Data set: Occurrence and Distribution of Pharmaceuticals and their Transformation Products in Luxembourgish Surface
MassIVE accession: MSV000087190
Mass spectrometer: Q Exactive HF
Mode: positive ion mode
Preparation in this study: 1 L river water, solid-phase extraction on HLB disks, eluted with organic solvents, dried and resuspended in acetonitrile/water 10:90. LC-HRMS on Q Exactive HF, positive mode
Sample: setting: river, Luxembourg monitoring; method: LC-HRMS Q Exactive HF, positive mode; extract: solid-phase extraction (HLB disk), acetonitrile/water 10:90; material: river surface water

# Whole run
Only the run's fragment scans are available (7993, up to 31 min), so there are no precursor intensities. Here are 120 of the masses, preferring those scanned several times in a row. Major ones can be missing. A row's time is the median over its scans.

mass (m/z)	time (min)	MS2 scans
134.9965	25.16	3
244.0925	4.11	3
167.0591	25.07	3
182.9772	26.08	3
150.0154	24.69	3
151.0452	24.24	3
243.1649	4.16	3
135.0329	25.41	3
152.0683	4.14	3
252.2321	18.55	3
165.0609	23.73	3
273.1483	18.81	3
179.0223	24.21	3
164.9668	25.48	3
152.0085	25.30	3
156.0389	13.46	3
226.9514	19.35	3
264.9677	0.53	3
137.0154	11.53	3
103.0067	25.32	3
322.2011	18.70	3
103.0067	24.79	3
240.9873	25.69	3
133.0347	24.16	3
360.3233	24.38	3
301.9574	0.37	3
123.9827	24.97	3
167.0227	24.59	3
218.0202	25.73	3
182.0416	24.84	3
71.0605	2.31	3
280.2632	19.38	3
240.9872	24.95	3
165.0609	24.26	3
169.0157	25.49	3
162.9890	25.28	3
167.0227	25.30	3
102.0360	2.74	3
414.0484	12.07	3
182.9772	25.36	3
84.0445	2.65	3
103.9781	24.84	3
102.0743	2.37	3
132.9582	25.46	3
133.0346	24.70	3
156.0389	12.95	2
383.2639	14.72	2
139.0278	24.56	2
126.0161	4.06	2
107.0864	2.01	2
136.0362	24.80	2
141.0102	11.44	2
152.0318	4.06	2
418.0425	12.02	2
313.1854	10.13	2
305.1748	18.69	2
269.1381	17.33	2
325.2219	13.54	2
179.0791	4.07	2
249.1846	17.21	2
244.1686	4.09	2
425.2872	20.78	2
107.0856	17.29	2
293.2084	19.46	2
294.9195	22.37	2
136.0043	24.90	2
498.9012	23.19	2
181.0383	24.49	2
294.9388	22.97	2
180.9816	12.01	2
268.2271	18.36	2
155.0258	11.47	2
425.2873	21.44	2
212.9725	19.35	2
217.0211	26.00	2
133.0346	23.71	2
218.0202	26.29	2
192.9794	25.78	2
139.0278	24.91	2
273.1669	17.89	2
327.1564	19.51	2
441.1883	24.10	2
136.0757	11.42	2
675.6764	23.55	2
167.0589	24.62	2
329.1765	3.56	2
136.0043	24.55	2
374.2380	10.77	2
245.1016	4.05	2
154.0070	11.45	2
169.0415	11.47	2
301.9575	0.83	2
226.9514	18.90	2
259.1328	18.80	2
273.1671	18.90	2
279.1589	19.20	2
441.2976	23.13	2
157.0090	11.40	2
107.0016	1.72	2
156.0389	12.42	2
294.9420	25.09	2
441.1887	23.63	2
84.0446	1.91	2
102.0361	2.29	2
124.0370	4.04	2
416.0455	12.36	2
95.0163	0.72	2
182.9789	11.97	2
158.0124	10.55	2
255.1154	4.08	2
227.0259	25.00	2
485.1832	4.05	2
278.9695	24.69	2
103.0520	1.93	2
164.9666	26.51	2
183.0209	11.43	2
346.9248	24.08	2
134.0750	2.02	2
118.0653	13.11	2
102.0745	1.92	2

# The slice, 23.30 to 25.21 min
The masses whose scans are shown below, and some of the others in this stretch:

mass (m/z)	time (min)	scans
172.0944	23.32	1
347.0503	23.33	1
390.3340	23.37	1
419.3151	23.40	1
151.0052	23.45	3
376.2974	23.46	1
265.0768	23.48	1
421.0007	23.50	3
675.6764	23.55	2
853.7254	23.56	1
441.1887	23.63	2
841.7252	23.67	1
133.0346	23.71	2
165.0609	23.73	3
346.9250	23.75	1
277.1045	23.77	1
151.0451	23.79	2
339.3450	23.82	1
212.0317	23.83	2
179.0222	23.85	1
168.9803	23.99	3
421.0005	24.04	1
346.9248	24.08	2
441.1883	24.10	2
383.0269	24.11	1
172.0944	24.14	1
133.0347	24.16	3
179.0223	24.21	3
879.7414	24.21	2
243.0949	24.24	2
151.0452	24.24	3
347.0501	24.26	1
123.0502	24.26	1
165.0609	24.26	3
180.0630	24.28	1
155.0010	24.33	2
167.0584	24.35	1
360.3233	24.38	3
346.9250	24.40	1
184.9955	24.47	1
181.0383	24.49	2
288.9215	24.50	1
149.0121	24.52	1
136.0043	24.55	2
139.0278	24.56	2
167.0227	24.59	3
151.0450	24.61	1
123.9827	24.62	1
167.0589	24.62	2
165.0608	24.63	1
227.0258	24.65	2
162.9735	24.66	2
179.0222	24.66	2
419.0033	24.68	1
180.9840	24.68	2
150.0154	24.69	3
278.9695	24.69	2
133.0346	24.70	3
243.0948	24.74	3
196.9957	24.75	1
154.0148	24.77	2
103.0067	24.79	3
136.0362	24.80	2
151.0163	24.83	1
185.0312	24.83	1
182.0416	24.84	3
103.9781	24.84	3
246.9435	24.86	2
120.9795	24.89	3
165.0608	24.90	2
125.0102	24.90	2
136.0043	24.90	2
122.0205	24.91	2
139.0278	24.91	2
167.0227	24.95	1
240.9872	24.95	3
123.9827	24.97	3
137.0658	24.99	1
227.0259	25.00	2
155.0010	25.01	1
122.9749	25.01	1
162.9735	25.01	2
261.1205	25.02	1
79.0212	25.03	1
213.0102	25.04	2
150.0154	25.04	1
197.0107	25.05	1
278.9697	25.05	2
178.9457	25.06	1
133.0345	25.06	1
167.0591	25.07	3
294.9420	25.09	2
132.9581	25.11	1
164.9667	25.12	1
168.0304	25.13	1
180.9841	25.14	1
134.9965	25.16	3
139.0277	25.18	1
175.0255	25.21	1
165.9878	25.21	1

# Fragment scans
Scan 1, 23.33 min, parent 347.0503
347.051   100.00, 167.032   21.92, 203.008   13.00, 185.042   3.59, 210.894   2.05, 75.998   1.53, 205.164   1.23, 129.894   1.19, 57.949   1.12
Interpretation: Candidate ion formulas, none certain: C11H17NaO9P+ 0.47.

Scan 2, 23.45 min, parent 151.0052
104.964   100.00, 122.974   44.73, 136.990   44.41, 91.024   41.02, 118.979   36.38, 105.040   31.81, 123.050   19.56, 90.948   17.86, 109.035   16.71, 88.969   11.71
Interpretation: Probably not a sample metabolite as such: iron adduct ion, FeC3H11O3+. (p = 0.97)

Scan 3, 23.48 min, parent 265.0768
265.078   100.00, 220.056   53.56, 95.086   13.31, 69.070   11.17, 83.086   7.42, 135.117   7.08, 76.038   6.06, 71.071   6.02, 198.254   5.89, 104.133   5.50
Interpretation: Tentative composition C8H13F3N2NaO3+. (p = 0.69). Class: Carboxylic acids and derivatives. This ion alone may not settle the call.
Peak assignments:
- m/z 69.070 C5H9+
- m/z 76.038 C2H6NO2+
- m/z 83.086 C6H11+
- m/z 95.086 C7H11+
- m/z 220.056 C7H10F3NNaO2+ (loss of CH3NO)
- m/z 265.078 C8H13F3N2NaO3+ (precursor)

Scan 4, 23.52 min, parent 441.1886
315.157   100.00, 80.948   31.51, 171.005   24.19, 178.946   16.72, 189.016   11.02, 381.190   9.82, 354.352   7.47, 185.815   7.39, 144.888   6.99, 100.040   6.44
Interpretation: Low-mass fragments fit 100.040 C4H6NO2+.

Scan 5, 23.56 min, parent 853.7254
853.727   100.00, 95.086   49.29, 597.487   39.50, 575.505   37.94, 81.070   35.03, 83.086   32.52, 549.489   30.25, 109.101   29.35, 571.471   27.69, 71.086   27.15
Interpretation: Ion C53H98NaO6+, likely [M+Na]+ of C53H98O6; structure open. (p = 0.86). Class: Glycerolipids.
Peak assignments:
- m/z 71.086 C5H11+
- m/z 81.070 C6H9+
- m/z 83.086 C6H11+
- m/z 95.086 C7H11+
- m/z 109.101 C8H13+
- m/z 575.505 C37H67O4+
- m/z 597.487 C37H66NaO4+
- m/z 853.727 C53H98NaO6+ (precursor)

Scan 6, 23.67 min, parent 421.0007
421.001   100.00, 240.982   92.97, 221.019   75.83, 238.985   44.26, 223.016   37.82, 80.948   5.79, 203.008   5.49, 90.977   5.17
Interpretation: Tentatively Sucralose, OCC1OC(OC2(CCl)OC(CCl)C(O)C2O)C(O)C(O)C1Cl or a related isomer (C12H19Cl3O8, [M+Na]+). The selected precursor is its M+2 isotope peak. (p = 0.63)

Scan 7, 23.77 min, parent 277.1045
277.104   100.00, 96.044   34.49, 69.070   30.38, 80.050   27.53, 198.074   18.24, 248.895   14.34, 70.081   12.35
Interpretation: Tentative composition C13H18NaO5+. A better scan would help confirm this.

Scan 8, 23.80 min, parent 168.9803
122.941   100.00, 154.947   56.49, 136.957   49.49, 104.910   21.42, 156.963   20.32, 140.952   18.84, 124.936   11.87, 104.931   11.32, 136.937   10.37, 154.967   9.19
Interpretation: Reads as inorganic or metal-containing ion. (p = 0.80)

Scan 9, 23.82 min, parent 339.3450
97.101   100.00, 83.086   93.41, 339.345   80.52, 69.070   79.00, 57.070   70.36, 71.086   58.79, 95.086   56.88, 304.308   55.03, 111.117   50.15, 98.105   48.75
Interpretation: A weak lead: FA 22:1 amide, C22H43NO, [M+H]+. The selected precursor is its M+1 isotope peak. (p = 0.91)

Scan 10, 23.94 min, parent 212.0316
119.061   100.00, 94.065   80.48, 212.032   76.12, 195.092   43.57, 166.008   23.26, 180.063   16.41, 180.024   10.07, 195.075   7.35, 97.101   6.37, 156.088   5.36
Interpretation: Unassigned.

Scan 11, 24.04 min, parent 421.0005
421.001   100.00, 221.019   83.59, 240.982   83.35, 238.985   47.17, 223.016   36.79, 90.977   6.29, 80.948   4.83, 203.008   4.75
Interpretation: Tentatively Sucralose, OCC1OC(OC2(CCl)OC(CCl)C(O)C2O)C(O)C(O)C1Cl or a related isomer (C12H19Cl3O8, [M+Na]+). The selected precursor is its M+2 isotope peak. (p = 0.52)

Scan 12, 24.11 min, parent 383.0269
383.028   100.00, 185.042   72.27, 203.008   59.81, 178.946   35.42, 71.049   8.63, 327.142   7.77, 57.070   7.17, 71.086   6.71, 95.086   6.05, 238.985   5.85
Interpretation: Tentative composition C12H18Cl2NaO8+. (p = 0.58).
Peak assignments:
- m/z 57.070 C4H9+
- m/z 71.049 C4H7O+
- m/z 71.086 C5H11+
- m/z 95.086 C7H11+
- m/z 185.042 C6H10NaO5+
- m/z 203.008 C6H9ClNaO4+
- m/z 238.985 C6H10Cl2NaO4+
- m/z 383.028 C12H18Cl2NaO8+ (precursor)

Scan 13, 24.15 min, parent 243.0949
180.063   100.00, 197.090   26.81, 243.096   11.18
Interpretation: Ion C8H14F3N2O3+, likely [M+H]+ of C8H13F3N2O3; structure open. (p = 0.71). Class: Carboxylic acids and derivatives.
Chance of each structure for C8H13F3N2O3 [M+H]+:
- N(6)-trifluoroacetyl-lysine, NC(CCCCNC(=O)C(F)(F)F)C(=O)O (31%)
- not listed (69%)
Peak assignments:
- m/z 180.063 C7H9F3NO+ (loss of CH5NO2)
- m/z 197.090 C7H12F3N2O+ (loss of CH2O2)
- m/z 243.096 C8H14F3N2O3+ (precursor)

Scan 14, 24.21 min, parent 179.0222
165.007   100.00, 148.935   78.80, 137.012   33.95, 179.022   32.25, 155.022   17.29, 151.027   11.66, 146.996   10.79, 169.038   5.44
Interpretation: Probably not a sample metabolite as such: calcium adduct ion, CaC4H11O5+. A better scan would help confirm this. (p = 0.89)

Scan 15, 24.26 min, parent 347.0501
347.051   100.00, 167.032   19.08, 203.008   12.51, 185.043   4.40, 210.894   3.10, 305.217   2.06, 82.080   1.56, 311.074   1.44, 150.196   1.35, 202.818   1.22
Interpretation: Candidate ion formulas, none certain: C11H17NaO9P+ 0.13.

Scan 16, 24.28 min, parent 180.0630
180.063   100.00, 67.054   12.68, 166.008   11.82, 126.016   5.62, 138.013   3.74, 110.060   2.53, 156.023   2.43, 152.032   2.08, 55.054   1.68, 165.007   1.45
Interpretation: Tentative composition C7H9F3NO+. Possibly formed in the source. (p = 0.62).
Peak assignments:
- m/z 55.054 C4H7+
- m/z 67.054 C5H7+
- m/z 110.060 C6H8NO+ (loss of CHF3)
- m/z 126.016 C3H3F3NO+ (loss of C4H6)
- m/z 152.032 C5H5F3NO+ (loss of C2H4)
- m/z 180.063 C7H9F3NO+ (precursor)

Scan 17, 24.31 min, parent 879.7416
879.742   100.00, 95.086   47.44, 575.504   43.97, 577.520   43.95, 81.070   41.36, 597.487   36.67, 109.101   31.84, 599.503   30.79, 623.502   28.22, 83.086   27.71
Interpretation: Ion C55H100NaO6+, likely [M+Na]+ of C55H100O6; structure open. (p = 0.78). Class: Glycerolipids.
Peak assignments:
- m/z 81.070 C6H9+
- m/z 83.086 C6H11+
- m/z 95.086 C7H11+
- m/z 109.101 C8H13+
- m/z 623.502 C39H68NaO4+
- m/z 879.742 C55H100NaO6+ (precursor)

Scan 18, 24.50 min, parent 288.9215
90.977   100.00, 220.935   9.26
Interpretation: Reads as inorganic or metal-containing ion. (p = 0.65)

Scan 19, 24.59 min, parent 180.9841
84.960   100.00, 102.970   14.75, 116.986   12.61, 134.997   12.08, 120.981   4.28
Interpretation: Reads as inorganic or metal-containing ion. (p = 0.80)

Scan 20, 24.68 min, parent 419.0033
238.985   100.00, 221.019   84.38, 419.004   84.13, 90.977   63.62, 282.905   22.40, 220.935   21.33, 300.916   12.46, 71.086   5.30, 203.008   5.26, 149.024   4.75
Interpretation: Ion C12H19Cl3NaO8+, likely [M+Na]+ of C12H19Cl3O8; structure open. (p = 0.89).
Chance of each structure for C12H19Cl3O8 [M+Na]+:
- OCC1OC(CCl)(OC2OC(CCl)C(Cl)C(O)C2O)C(O)C1O (7%)
- Sucralose, OCC1OC(OC2(CCl)OC(CCl)C(O)C2O)C(O)C(O)C1Cl (6%)
- OCC1(OC2OC(CCl)C(Cl)C(O)C2O)OC(CCl)C(O)C1O (5%)
- not listed (82%)
Peak assignments:
- m/z 71.086 C5H11+
- m/z 149.024 C8H5O3+
- m/z 203.008 C6H9ClNaO4+
- m/z 221.019 C6H11ClNaO5+
- m/z 238.985 C6H10Cl2NaO4+
- m/z 419.004 C12H19Cl3NaO8+ (precursor)

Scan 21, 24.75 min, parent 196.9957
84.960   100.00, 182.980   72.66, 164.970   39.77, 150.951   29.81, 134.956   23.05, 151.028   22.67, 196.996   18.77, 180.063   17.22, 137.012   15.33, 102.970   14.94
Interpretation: Reads as inorganic or metal-containing ion. (p = 0.80)

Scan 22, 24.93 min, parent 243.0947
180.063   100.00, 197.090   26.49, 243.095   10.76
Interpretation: Ion C8H14F3N2O3+, likely [M+H]+ of C8H13F3N2O3; structure open. (p = 0.70). Class: Carboxylic acids and derivatives.
Chance of each structure for C8H13F3N2O3 [M+H]+:
- N(6)-trifluoroacetyl-lysine, NC(CCCCNC(=O)C(F)(F)F)C(=O)O (31%)
- not listed (69%)
Peak assignments:
- m/z 180.063 C7H9F3NO+ (loss of CH5NO2)
- m/z 197.090 C7H12F3N2O+ (loss of CH2O2)
- m/z 243.095 C8H14F3N2O3+ (precursor)

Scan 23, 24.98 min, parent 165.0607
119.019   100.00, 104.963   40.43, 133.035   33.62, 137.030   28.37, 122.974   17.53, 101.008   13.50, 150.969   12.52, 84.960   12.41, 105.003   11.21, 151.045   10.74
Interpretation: Probably not a sample metabolite as such: magnesium adduct ion, MgC4H13O5+. A better scan would help confirm this. (p = 0.78)

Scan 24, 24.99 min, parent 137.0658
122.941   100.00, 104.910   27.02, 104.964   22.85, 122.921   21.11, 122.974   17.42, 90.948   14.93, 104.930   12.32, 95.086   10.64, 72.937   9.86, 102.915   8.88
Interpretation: Reads as inorganic or metal-containing ion. A better scan would help confirm this. (p = 0.78)

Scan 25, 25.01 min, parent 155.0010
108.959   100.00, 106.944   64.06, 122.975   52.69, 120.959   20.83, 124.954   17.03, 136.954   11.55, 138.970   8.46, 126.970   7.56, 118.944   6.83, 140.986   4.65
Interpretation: Neutral losses: CH4O to 122.975, C2H6O to 108.959.

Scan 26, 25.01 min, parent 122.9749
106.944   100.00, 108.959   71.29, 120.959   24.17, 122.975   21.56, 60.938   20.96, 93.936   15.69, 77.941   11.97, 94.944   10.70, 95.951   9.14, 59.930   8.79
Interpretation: Reads as inorganic or metal-containing ion. (p = 0.80)

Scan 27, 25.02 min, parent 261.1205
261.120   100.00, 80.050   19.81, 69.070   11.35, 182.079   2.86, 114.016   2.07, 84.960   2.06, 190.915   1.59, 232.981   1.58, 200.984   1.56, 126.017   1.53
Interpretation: Low-mass fragments fit 80.050 C5H6N+, 69.070 C5H9+.

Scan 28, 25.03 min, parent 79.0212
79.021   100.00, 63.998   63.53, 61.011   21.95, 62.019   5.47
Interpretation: [M+H]+ of C2H6OS: Dimethyl sulfoxide, C[S+](C)[O-]. (p = 0.90).
Chance of each structure for C2H6OS [M+H]+:
- Dimethyl sulfoxide, C[S+](C)[O-] (90%)
- not listed (10%)
Peak assignments:
- m/z 61.011 C2H5S+ (loss of H2O)
- m/z 79.021 C2H7OS+ (precursor)

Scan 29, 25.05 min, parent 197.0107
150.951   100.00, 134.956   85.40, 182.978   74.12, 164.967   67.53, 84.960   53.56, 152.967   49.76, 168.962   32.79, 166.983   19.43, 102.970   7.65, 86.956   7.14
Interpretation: Reads as inorganic or metal-containing ion. (p = 0.80)

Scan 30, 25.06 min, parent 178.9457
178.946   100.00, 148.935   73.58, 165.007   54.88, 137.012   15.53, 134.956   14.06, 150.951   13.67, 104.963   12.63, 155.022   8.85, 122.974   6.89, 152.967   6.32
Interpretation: Reads as inorganic or metal-containing ion. (p = 0.80)

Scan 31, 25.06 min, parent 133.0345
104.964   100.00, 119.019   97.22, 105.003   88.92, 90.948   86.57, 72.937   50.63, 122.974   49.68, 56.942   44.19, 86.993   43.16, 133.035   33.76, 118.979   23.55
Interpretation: Probably not a sample metabolite as such: magnesium adduct ion, MgC3H9O4+. A better scan would help confirm this. (p = 0.95)

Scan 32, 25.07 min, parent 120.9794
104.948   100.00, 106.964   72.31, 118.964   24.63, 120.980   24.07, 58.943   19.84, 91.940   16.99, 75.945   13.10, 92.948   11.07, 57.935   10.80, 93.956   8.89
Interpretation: Reads as inorganic or metal-containing ion. (p = 0.80)

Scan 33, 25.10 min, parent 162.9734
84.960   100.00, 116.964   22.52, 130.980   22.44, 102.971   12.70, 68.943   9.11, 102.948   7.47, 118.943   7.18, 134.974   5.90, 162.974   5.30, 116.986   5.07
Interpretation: Reads as inorganic or metal-containing ion. (p = 0.80)

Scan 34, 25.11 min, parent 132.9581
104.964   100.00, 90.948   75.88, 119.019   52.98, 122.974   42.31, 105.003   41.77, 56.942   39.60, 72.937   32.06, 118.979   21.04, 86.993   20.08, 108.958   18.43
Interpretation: Reads as inorganic or metal-containing ion. (p = 0.80)

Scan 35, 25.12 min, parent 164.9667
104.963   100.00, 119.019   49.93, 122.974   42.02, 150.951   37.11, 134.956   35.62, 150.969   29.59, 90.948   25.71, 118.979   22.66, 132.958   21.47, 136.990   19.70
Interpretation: Reads as inorganic or metal-containing ion. (p = 0.80)

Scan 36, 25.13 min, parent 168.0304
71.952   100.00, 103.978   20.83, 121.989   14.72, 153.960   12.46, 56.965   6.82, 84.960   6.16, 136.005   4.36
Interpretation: Reads as inorganic or metal-containing ion. (p = 0.80)

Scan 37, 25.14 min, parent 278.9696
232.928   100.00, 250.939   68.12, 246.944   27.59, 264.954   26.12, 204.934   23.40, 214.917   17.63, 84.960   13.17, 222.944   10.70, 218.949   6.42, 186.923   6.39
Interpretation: Reads as inorganic or metal-containing ion. (p = 0.80)

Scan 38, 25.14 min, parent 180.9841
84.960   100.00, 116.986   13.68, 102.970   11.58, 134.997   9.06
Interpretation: Reads as inorganic or metal-containing ion. (p = 0.80)

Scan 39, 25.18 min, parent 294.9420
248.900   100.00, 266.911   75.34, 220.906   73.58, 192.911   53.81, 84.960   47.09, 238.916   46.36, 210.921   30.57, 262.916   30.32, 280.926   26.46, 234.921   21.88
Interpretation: Reads as salt cluster ion. (p = 0.80)

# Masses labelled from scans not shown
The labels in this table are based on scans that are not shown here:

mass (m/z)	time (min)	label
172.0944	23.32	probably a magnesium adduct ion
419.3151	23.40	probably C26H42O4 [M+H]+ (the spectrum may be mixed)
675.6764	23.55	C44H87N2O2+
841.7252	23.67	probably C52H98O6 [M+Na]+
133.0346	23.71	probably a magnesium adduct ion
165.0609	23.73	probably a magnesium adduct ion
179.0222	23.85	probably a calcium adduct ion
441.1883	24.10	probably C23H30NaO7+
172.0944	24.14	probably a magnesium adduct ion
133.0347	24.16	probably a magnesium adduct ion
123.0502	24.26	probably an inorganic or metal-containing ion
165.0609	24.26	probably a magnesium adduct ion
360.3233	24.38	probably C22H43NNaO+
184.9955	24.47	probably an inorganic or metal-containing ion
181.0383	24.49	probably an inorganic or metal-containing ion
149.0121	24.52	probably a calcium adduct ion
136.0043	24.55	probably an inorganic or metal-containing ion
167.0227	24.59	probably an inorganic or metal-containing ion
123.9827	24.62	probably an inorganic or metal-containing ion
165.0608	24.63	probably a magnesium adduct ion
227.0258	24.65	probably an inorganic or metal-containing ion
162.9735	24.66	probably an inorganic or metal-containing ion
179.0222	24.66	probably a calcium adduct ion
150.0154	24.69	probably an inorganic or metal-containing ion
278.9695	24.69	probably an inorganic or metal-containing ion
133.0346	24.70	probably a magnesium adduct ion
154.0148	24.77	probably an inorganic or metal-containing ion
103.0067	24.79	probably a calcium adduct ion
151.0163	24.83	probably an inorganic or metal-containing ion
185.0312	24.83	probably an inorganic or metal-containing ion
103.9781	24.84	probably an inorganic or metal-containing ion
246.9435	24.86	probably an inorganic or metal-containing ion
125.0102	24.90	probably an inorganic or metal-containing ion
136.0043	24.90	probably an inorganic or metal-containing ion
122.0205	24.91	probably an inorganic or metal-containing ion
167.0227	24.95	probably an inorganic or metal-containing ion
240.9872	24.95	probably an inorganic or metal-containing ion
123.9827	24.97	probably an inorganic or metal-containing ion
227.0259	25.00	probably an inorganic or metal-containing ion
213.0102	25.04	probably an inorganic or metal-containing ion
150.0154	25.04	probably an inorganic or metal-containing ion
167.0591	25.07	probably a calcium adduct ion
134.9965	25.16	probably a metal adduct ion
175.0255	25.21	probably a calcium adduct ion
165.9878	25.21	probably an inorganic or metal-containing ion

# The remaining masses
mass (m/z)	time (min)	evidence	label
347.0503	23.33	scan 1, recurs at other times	unassigned (perhaps background, or a peak's tail)
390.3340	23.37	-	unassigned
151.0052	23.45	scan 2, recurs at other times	probably an iron adduct ion (perhaps background, or a peak's tail)
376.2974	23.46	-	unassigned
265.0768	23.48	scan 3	tentatively C8H13F3N2NaO3+
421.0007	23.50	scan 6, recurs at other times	perhaps an isotope peak of C12H19Cl3NaO8+ (perhaps background, or a peak's tail)
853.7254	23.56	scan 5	probably C53H98O6 [M+Na]+
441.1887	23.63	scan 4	unassigned
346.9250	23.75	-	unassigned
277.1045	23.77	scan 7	tentatively C13H18NaO5+
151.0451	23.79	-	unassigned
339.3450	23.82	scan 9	perhaps an isotope peak of C22H44NO+
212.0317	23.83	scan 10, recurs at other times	unassigned (perhaps background, or a peak's tail)
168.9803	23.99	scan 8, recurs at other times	probably an inorganic or metal-containing ion (perhaps background, or a peak's tail)
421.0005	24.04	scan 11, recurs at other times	perhaps an isotope peak of C12H19Cl3NaO8+ (perhaps background, or a peak's tail)
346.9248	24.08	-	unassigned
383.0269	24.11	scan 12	tentatively C12H18Cl2NaO8+
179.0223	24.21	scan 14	probably a calcium adduct ion
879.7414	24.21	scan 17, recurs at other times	probably C55H100O6 [M+Na]+ (perhaps background, or a peak's tail)
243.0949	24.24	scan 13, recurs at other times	probably C8H13F3N2O3 [M+H]+ (perhaps background, or a peak's tail)
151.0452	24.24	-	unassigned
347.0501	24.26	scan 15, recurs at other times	unassigned (perhaps background, or a peak's tail)
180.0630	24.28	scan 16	tentatively C7H9F3NO+
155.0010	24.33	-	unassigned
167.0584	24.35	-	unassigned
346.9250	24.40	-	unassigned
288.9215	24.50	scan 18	probably an inorganic or metal-containing ion
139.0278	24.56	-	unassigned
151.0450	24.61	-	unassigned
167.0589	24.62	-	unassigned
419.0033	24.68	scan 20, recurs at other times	probably C12H19Cl3O8 [M+Na]+ (perhaps background, or a peak's tail)
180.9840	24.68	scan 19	probably an inorganic or metal-containing ion
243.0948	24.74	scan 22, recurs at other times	probably C8H13F3N2O3 [M+H]+ (perhaps background, or a peak's tail)
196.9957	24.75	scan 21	probably an inorganic or metal-containing ion
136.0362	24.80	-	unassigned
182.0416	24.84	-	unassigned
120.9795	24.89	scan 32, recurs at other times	probably an inorganic or metal-containing ion (perhaps background, or a peak's tail)
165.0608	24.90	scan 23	probably a magnesium adduct ion
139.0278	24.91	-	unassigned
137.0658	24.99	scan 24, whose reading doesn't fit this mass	unassigned
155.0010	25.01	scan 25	unassigned
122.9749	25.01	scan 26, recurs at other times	probably an inorganic or metal-containing ion (perhaps background, or a peak's tail)
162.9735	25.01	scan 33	probably an inorganic or metal-containing ion
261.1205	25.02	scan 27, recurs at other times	unassigned (perhaps background, or a peak's tail)
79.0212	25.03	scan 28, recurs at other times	Dimethyl sulfoxide, C2H6OS [M+H]+, usually a lab contaminant (perhaps background, or a peak's tail)
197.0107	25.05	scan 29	probably an inorganic or metal-containing ion
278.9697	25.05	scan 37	probably an inorganic or metal-containing ion
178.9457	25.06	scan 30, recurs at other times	probably an inorganic or metal-containing ion (perhaps background, or a peak's tail)
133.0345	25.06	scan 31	probably a magnesium adduct ion
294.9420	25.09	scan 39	probably a salt cluster ion
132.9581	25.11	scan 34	probably an inorganic or metal-containing ion
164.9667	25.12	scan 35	probably an inorganic or metal-containing ion
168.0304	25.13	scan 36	probably an inorganic or metal-containing ion
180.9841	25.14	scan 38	probably an inorganic or metal-containing ion
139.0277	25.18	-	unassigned